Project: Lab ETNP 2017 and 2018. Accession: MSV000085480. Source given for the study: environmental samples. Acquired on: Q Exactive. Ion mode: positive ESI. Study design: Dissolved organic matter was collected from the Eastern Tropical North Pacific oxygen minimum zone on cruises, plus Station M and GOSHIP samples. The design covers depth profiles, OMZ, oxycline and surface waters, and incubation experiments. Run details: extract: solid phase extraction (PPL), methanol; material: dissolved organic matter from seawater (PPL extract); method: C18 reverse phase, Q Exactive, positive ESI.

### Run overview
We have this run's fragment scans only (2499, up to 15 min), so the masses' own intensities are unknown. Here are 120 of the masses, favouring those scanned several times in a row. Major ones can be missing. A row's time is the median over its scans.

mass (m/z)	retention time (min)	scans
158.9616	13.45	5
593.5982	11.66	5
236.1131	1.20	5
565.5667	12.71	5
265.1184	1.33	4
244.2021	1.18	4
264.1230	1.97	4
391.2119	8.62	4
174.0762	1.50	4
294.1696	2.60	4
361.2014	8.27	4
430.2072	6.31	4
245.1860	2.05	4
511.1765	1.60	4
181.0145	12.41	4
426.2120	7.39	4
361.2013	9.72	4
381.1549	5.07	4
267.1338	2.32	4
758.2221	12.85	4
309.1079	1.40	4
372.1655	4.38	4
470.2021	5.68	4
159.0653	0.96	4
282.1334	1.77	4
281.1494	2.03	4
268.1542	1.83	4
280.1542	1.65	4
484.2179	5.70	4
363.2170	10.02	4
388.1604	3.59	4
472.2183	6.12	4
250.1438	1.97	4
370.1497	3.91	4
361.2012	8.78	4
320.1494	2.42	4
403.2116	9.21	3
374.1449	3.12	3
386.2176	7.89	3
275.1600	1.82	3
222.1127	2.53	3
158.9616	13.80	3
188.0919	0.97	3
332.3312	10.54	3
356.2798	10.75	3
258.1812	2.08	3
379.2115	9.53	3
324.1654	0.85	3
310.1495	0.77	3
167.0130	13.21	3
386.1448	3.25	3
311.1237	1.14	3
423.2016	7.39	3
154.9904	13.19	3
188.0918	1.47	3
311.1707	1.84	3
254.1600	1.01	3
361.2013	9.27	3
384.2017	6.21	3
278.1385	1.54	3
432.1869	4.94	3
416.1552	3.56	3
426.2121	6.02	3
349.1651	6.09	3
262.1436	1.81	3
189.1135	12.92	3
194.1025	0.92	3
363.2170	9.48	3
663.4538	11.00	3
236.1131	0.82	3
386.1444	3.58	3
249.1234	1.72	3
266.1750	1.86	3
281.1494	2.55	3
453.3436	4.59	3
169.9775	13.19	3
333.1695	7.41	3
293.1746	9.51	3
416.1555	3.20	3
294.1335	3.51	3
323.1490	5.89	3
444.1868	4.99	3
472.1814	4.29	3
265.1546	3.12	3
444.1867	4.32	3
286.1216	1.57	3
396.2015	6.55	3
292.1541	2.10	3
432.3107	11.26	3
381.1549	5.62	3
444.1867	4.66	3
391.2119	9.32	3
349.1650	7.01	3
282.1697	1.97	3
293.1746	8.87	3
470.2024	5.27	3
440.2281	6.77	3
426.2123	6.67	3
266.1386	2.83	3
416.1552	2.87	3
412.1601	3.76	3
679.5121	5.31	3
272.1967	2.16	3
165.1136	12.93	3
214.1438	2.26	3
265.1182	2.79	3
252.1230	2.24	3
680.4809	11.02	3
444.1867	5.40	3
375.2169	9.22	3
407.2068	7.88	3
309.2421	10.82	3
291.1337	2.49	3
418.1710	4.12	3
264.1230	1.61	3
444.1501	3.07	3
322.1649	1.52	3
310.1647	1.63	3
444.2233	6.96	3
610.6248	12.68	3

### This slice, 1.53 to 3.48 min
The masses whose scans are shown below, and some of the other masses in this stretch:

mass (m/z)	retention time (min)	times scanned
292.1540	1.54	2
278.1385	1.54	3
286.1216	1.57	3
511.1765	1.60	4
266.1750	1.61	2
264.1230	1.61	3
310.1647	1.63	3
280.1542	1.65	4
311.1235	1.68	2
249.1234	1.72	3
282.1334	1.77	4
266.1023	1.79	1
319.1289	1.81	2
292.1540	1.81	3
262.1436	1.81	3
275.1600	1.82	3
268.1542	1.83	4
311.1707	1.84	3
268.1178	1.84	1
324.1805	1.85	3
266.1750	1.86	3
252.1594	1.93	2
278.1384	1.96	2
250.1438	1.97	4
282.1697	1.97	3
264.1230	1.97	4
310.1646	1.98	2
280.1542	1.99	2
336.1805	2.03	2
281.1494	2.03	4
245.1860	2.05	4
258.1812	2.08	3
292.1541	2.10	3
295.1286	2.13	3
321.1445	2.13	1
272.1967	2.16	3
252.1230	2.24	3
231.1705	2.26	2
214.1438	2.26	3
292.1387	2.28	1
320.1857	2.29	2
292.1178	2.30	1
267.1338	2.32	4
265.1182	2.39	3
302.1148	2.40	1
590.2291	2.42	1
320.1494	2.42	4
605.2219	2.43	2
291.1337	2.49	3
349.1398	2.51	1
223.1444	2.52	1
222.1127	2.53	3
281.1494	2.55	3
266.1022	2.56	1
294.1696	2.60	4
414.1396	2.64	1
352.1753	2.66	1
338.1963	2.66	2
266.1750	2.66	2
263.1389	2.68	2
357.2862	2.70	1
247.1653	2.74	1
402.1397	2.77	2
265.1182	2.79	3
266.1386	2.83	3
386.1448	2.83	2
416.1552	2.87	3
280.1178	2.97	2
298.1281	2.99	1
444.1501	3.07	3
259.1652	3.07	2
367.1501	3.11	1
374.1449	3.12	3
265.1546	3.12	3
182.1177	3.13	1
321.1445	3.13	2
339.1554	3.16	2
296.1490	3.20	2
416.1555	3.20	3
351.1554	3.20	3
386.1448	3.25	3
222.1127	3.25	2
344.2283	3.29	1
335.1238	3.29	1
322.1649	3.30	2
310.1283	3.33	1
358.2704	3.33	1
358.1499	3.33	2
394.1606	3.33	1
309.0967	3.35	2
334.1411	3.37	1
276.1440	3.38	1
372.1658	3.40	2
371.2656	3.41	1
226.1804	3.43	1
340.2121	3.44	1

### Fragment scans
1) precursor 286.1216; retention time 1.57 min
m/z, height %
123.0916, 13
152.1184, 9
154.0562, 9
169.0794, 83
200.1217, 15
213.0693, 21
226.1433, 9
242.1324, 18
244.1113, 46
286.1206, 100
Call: Likely formula C12H19N3O3S ([M+H]+, ion C12H20N3O3S+). Confidence 0.80.
Possible structures for C12H19N3O3S [M+H]+ (probability):
  CSc1c(CC(C(=O)[O-])N(C)C(C)=O)[n+](C)cn1C (in silico): 20%
  not listed: 80%
Assigned peaks:
  286.1206: precursor
  244.1113: C10H18N3O2S+
  242.1324: C11H20N3OS+
  226.1433: C12H20NO3+
  213.0693: C9H13N2O2S+
  200.1217: C9H18N3S+
  169.0794: C8H13N2S+
  154.0562: C7H10N2S+•
  152.1184: C8H14N3+
  123.0916: C7H11N2+

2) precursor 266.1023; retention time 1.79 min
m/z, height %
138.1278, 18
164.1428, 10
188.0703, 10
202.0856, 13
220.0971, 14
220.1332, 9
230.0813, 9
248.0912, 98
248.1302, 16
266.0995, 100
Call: Likely formula C13H15NO5 ([M+H]+, ion C13H16NO5+). Confidence 0.90.
Assigned peaks:
  266.0995: precursor
  248.0912: C13H14NO4+
  230.0813: C13H12NO3+
  220.0971: C12H14NO3+
  202.0856: C12H12NO2+
  188.0703: C11H10NO2+

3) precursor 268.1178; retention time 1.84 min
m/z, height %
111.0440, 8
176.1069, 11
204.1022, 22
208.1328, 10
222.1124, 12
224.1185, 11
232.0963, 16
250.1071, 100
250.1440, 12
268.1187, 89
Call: Likely formula C13H17NO5 ([M+H]+, ion C13H18NO5+). Confidence 0.96.
Assigned peaks:
  268.1187: precursor
  250.1071: C13H16NO4+
  232.0963: C13H14NO3+
  222.1124: C12H16NO3+
  204.1022: C12H14NO2+
  176.1069: C11H14NO+
  111.0440: C6H7O2+

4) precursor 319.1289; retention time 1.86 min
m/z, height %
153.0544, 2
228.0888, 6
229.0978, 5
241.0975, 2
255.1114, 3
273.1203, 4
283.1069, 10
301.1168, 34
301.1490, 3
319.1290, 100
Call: Best ion formula, uncertain: C16H19N2O5+.

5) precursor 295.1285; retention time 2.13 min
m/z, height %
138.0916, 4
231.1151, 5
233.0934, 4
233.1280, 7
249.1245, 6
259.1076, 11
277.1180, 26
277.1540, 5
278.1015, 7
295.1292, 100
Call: The ion is C14H19N2O5+. Confidence 1.00.
Assigned peaks:
  295.1292: precursor
  278.1015: C14H16NO5+
  277.1180: C14H17N2O4+
  259.1076: C14H15N2O3+
  249.1245: C13H17N2O3+
  233.1280: C13H17N2O2+
  138.0916: C8H12NO+

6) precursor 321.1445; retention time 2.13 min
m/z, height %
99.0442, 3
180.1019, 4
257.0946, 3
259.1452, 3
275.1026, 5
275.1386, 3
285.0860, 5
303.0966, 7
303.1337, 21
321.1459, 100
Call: The ion is C16H21N2O5+. Confidence 0.98.
Assigned peaks:
  321.1459: precursor
  303.1337: C16H19N2O4+
  275.1386: C15H19N2O3+
  275.1026: C14H15N2O4+
  259.1452: C15H19N2O2+
  180.1019: C10H14NO2+
  99.0442: C5H7O2+

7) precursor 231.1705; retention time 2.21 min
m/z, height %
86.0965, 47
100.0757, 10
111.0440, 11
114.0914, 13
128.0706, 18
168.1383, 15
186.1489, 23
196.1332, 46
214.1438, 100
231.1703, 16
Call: Likely formula C11H22N2O3 ([M+H]+, ion C11H23N2O3+). Confidence 0.73.
Possible structures for C11H22N2O3 [M+H]+ (probability):
  NC(=O)CCCCC(=O)NCCCCCO (in silico): 14%
  not listed: 86%
Assigned peaks:
  231.1703: precursor
  214.1438: C11H20NO3+
  196.1332: C11H18NO2+
  186.1489: C10H20NO2+
  168.1383: C10H18NO+
  128.0706: C6H10NO2+
  114.0914: C6H12NO+
  111.0440: C6H7O2+
  100.0757: C5H10NO+
  86.0965: C5H12N+

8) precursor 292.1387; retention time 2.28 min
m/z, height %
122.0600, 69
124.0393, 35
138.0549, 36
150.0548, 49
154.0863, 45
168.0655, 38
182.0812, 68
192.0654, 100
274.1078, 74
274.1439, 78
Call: Best ion formula, uncertain: C12H22NO7+. Confidence 0.53.
Assigned peaks:
  192.0654: C10H10NO3+
  182.0812: C9H12NO3+
  154.0863: C8H12NO2+
  150.0548: C8H8NO2+
  138.0549: C7H8NO2+
  124.0393: C6H6NO2+
  122.0600: C7H8NO+

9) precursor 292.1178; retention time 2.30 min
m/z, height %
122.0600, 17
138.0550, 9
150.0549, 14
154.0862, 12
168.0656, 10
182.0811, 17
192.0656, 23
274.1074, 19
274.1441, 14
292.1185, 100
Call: The ion is C15H18NO5+. Confidence 0.98.
Assigned peaks:
  292.1185: precursor
  274.1074: C15H16NO4+
  192.0656: C10H10NO3+
  182.0811: C9H12NO3+
  168.0656: C8H10NO3+
  154.0862: C8H12NO2+
  150.0549: C8H8NO2+
  138.0550: C7H8NO2+
  122.0600: C7H8NO+

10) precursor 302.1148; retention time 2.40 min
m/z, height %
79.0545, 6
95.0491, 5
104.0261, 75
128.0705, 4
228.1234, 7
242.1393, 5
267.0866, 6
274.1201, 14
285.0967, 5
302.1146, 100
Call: Mass differences fit CO to 274.1201. Low-mass fragments fit 128.0705 C6H10NO2+, 95.0491 C6H7O+, 79.0545 C6H7+. Formula: undetermined. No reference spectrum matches.

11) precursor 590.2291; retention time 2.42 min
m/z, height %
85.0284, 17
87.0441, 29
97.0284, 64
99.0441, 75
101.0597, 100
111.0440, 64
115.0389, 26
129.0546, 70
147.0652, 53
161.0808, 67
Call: Best ion formula, uncertain: C22H40NO17+. Confidence 0.75.
Assigned peaks:
  161.0808: C7H13O4+
  147.0652: C6H11O4+
  129.0546: C6H9O3+
  115.0389: C5H7O3+
  111.0440: C6H7O2+
  101.0597: C5H9O2+
  99.0441: C5H7O2+
  97.0284: C5H5O2+
  87.0441: C4H7O2+
  85.0284: C4H5O2+

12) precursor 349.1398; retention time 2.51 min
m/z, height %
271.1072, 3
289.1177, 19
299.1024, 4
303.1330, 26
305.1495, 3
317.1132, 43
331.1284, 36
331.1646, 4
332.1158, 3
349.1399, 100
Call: Likely formula C17H20N2O6 ([M+H]+, ion C17H21N2O6+). Confidence 0.86.
Assigned peaks:
  349.1399: precursor
  331.1284: C17H19N2O5+
  317.1132: C16H17N2O5+
  305.1495: C16H21N2O4+
  303.1330: C16H19N2O4+
  299.1024: C16H15N2O4+
  289.1177: C15H17N2O4+
  271.1072: C15H15N2O3+

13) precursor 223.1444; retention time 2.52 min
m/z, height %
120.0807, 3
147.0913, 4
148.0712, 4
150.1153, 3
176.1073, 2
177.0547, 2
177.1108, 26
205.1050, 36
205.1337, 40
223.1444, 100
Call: The ion is C12H19N2O2+.

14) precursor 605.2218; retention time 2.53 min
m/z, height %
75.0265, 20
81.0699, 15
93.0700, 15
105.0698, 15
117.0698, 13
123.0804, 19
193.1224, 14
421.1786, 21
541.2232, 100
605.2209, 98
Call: Low-mass fragments fit 123.0804 C8H11O+, 117.0698 C9H9+, 105.0698 C8H9+, 93.0700 C7H9+, 81.0699 C6H9+. Formula: undetermined. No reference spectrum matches.

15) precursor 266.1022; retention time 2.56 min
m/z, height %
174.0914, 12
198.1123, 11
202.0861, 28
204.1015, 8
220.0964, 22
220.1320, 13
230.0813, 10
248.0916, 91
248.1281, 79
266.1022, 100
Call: Likely formula C13H15NO5 ([M+H]+, ion C13H16NO5+). Confidence 0.87.
Assigned peaks:
  266.1022: precursor
  248.0916: C13H14NO4+
  230.0813: C13H12NO3+
  220.0964: C12H14NO3+
  204.1015: C12H14NO2+
  202.0861: C12H12NO2+
  174.0914: C11H12NO+

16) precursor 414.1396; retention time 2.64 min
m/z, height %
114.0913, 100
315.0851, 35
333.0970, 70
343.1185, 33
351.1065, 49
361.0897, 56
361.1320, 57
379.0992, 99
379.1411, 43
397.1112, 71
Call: The ion is C18H24NO10+. Confidence 0.96.
Assigned peaks:
  351.1065: C17H19O8+
  333.0970: C17H17O7+
  315.0851: C17H15O6+

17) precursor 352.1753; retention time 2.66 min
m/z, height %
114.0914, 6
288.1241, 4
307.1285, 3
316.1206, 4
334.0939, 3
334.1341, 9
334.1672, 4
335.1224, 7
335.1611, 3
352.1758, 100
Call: Low-mass fragments fit 114.0914 C6H12NO+. Formula: undetermined. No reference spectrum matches.

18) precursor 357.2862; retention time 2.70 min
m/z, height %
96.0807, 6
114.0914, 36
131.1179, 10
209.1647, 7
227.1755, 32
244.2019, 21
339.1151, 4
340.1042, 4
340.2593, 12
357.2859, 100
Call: Likely formula C18H36N4O3 ([M+H]+, ion C18H37N4O3+). Confidence 0.98.
Possible structures for C18H36N4O3 [M+H]+ (probability):
  NCCCCCC(=O)NCCCCCC(=O)NCCCCCC(N)=O (in silico): 15%
  not listed: 85%
Assigned peaks:
  357.2859: precursor
  340.2593: C18H34N3O3+
  244.2019: C12H26N3O2+
  227.1755: C12H23N2O2+
  209.1647: C12H21N2O+
  131.1179: C6H15N2O+
  114.0914: C6H12NO+
  96.0807: C6H10N+

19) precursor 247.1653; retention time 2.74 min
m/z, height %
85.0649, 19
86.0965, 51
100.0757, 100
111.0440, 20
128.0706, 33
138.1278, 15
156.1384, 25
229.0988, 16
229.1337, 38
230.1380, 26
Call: The ion is C11H23N2O4+. Confidence 0.98.
Assigned peaks:
  230.1380: C11H20NO4+
  156.1384: C9H18NO+
  138.1278: C9H16N+
  128.0706: C6H10NO2+
  111.0440: C6H7O2+
  100.0757: C5H10NO+
  86.0965: C5H12N+
  85.0649: C5H9O+

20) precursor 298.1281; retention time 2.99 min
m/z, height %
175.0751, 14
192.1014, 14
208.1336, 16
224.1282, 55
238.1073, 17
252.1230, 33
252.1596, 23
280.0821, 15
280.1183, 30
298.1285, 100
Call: Likely formula C14H19NO6 ([M+H]+, ion C14H20NO6+). Confidence 0.87.
Assigned peaks:
  298.1285: precursor
  280.1183: C14H18NO5+
  252.1230: C13H18NO4+
  238.1073: C12H16NO4+
  224.1282: C12H18NO3+
  208.1336: C12H18NO2+
  192.1014: C11H14NO2+
  175.0751: C11H11O2+

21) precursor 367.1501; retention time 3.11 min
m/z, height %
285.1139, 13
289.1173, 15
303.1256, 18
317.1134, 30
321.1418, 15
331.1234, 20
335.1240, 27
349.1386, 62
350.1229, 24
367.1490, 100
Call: The ion is C17H23N2O7+. Confidence 0.97.
Assigned peaks:
  367.1490: precursor
  350.1229: C17H20NO7+
  349.1386: C17H21N2O6+
  335.1240: C16H19N2O6+
  317.1134: C16H17N2O5+
  289.1173: C15H17N2O4+

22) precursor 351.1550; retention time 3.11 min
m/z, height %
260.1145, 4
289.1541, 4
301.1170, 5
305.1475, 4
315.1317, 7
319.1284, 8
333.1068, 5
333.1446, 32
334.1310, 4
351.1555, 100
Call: Best ion formula, uncertain: C17H23N2O6+. Confidence 0.85.
Assigned peaks:
  351.1555: precursor
  333.1446: C17H21N2O5+
  319.1284: C16H19N2O5+
  301.1170: C16H17N2O4+
  289.1541: C16H21N2O3+
  260.1145: C14H16N2O3+•

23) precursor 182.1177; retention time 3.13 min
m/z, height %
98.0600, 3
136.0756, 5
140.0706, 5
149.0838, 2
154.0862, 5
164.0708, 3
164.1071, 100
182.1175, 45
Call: Likely formula C10H15NO2 ([M+H]+, ion C10H16NO2+). Confidence 0.98.
Assigned peaks:
  182.1175: precursor
  164.1071: C10H14NO+
  154.0862: C8H12NO2+
  140.0706: C7H10NO2+
  136.0756: C8H10NO+

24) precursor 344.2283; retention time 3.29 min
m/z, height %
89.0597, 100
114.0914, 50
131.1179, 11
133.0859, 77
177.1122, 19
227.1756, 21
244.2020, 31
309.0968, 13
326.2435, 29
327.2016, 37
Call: The ion is C14H34NO8+. A better scan would help confirm this. Confidence 0.98.
Assigned peaks:
  327.2016: C14H31O8+
  177.1122: C8H17O4+
  89.0597: C4H9O2+

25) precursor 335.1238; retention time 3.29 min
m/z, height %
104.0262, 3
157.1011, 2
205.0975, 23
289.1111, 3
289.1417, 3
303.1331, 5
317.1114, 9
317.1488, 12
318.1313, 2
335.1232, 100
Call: Best ion formula, uncertain: C16H19N2O6+. May be an in-source fragment.

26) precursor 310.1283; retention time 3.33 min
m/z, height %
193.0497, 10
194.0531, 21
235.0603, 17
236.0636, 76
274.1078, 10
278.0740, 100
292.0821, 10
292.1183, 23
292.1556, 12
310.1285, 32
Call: Likely formula C15H19NO6 ([M+H]+, ion C15H20NO6+).

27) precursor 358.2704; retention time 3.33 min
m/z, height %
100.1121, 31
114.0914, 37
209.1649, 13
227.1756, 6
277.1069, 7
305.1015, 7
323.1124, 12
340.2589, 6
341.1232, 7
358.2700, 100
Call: Tentatively 6-[6-(6-aminohexanoylamino)hexanoylamino]hexanoic acid, NCCCCCC(=O)NCCCCCC(=O)NCCCCCC(=O)O or a related isomer (C18H35N3O4, [M+H]+). Confidence 0.50.
Possible structures for C18H35N3O4 [M+H]+ (probability):
  6-[6-(6-aminohexanoylamino)hexanoylamino]hexanoic acid, NCCCCCC(=O)NCCCCCC(=O)NCCCCCC(=O)O: 10%
  not listed: 90%
Assigned peaks:
  358.2700: precursor
  340.2589: C18H34N3O3+
  227.1756: C12H23N2O2+
  209.1649: C12H21N2O+
  114.0914: C6H12NO+
  100.1121: C6H14N+

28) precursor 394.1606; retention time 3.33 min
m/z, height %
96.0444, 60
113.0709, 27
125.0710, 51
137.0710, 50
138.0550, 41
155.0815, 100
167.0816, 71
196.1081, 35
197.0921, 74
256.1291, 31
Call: Best ion formula, uncertain: C18H24N3O7+. Confidence 0.60.
Assigned peaks:
  256.1291: C11H18N3O4+
  197.0921: C9H13N2O3+
  196.1081: C9H14N3O2+
  167.0816: C8H11N2O2+
  155.0815: C7H11N2O2+
  138.0550: C7H8NO2+
  137.0710: C7H9N2O+
  125.0710: C6H9N2O+
  113.0709: C5H9N2O+
  96.0444: C5H6NO+

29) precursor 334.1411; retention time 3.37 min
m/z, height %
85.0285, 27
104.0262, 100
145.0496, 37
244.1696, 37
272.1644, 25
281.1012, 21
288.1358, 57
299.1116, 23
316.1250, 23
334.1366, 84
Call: Likely metal adduct ion. Confidence 0.54.

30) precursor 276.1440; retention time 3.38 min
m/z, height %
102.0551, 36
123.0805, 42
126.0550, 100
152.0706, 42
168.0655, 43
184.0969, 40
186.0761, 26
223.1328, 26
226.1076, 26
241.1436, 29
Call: Low-mass fragments fit 126.0550 C6H8NO2+, 123.0805 C8H11O+, 102.0551 C4H8NO2+. Formula: undetermined. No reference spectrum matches.

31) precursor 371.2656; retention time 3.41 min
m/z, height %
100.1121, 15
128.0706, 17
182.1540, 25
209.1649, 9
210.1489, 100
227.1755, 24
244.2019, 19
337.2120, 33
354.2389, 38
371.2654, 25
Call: [M+H]+ of C18H34N4O4, probably N'-[6-[(6-amino-6-oxohexanoyl)amino]hexyl]hexanediamide, NC(=O)CCCCC(=O)NCCCCCCNC(=O)CCCCC(N)=O. Confidence 0.76.
Possible structures for C18H34N4O4 [M+H]+ (probability):
  N'-[6-[(6-amino-6-oxohexanoyl)amino]hexyl]hexanediamide, NC(=O)CCCCC(=O)NCCCCCCNC(=O)CCCCC(N)=O: 76%
  not listed: 24%
Assigned peaks:
  371.2654: precursor
  354.2389: C18H32N3O4+
  244.2019: C12H26N3O2+ from *NCCCCCCNC(=O)CCCCC(N)=O
  227.1755: C12H23N2O2+ from *CCCCCCNC(=O)CCCCC(N)=O
  210.1489: C12H20NO2+
  209.1649: C12H21N2O+
  182.1540: C11H20NO+
  128.0706: C6H10NO2+ from *C(=O)CCCCC(N)=O
  100.1121: C6H14N+

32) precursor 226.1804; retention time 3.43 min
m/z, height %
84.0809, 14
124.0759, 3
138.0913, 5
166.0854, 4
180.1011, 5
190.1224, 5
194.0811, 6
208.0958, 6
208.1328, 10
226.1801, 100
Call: Best ion formula, uncertain: C13H24NO2+. The call may need more than this one scan.

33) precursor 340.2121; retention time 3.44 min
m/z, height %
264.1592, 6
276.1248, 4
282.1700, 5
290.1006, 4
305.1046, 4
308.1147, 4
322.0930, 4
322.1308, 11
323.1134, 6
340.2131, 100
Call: Best ion formula, uncertain: C18H30NO5+. The call may need more than this one scan.

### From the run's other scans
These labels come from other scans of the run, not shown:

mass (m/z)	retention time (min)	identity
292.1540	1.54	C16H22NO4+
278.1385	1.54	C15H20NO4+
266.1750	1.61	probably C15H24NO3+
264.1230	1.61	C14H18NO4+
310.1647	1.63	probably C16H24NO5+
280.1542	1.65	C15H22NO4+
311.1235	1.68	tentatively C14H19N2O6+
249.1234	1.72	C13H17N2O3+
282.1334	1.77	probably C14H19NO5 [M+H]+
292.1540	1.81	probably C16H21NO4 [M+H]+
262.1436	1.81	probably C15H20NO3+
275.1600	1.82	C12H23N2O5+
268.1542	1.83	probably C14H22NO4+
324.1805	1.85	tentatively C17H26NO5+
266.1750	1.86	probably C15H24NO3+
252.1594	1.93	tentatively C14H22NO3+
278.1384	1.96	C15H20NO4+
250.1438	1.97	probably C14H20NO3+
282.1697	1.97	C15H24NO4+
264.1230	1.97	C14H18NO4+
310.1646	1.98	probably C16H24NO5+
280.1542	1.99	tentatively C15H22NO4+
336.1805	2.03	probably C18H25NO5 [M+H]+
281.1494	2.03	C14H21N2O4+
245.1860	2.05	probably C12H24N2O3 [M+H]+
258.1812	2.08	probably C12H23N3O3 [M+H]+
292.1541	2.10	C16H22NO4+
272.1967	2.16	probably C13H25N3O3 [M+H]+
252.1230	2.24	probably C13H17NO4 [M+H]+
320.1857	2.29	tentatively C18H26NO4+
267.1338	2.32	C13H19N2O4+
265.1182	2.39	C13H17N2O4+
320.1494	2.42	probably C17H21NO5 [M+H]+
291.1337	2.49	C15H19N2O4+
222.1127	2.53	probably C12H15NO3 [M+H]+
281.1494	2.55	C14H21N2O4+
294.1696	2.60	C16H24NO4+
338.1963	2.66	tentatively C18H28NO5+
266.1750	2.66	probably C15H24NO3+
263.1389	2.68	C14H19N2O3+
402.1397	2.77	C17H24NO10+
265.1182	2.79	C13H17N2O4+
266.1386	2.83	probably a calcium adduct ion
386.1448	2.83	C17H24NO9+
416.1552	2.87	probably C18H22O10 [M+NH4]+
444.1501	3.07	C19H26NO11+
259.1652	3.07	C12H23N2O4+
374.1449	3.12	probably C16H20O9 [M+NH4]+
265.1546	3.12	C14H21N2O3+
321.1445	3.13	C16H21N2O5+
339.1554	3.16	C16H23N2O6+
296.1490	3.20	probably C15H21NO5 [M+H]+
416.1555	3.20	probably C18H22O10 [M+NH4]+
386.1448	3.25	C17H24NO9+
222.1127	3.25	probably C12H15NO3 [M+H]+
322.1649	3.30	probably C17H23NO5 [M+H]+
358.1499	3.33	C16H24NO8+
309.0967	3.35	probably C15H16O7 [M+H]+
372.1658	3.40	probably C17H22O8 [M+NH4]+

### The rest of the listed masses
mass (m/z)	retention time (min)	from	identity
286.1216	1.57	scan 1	probably C12H19N3O3S [M+H]+
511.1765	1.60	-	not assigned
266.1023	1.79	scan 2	probably C13H15NO5 [M+H]+
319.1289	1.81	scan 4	tentatively C16H19N2O5+
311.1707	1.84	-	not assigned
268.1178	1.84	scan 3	probably C13H17NO5 [M+H]+
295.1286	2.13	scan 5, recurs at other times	C14H19N2O5+ (perhaps background, or a peak's tail)
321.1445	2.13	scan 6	C16H21N2O5+
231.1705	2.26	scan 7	probably C11H22N2O3 [M+H]+
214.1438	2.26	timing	probably [M+H-NH3]+ of the molecule that gives 231.1705 (C11H22N2O3)
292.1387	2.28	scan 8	tentatively C12H22NO7+
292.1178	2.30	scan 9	C15H18NO5+
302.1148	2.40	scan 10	not assigned
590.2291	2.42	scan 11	tentatively C22H40NO17+
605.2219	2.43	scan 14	not assigned
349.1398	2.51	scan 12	probably C17H20N2O6 [M+H]+
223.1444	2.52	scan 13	probably C12H19N2O2+
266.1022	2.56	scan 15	probably C13H15NO5 [M+H]+
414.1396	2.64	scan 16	C18H24NO10+
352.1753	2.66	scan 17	not assigned
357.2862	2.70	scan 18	probably C18H36N4O3 [M+H]+
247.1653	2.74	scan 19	C11H23N2O4+
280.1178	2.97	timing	probably [M+H-H2O]+ of the molecule that gives 298.1281 (C14H19NO6)
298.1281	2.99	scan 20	probably C14H19NO6 [M+H]+
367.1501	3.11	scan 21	C17H23N2O7+
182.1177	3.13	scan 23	probably C10H15NO2 [M+H]+
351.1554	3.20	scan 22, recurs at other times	tentatively C17H23N2O6+ (perhaps background, or a peak's tail)
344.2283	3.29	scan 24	probably C14H34NO8+
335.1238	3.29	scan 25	tentatively C16H19N2O6+
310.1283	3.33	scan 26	probably C15H19NO6 [M+H]+
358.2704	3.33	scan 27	tentatively 6-[6-(6-aminohexanoylamino)hexanoylamino]hexanoic acid or an isomer, C18H35N3O4 [M+H]+, usually a lab contaminant
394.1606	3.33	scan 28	tentatively C18H24N3O7+
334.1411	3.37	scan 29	probably a metal adduct ion
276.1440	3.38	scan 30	not assigned
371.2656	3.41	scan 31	likely N'-[6-[(6-amino-6-oxohexanoyl)amino]hexyl]hexanediamide, C18H34N4O4 [M+H]+, usually a lab contaminant
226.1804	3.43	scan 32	tentatively C13H24NO2+
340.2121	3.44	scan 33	tentatively C18H30NO5+

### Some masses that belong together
- At 2.26 min, 2 masses probably come from one molecule, C11H22N2O3: 231.1705 [M+H]+ and 214.1438 [M+H-NH3]+.
- At 2.99 min, 2 masses probably come from one molecule, C14H19NO6: 298.1281 [M+H]+ and 280.1178 [M+H-H2O]+.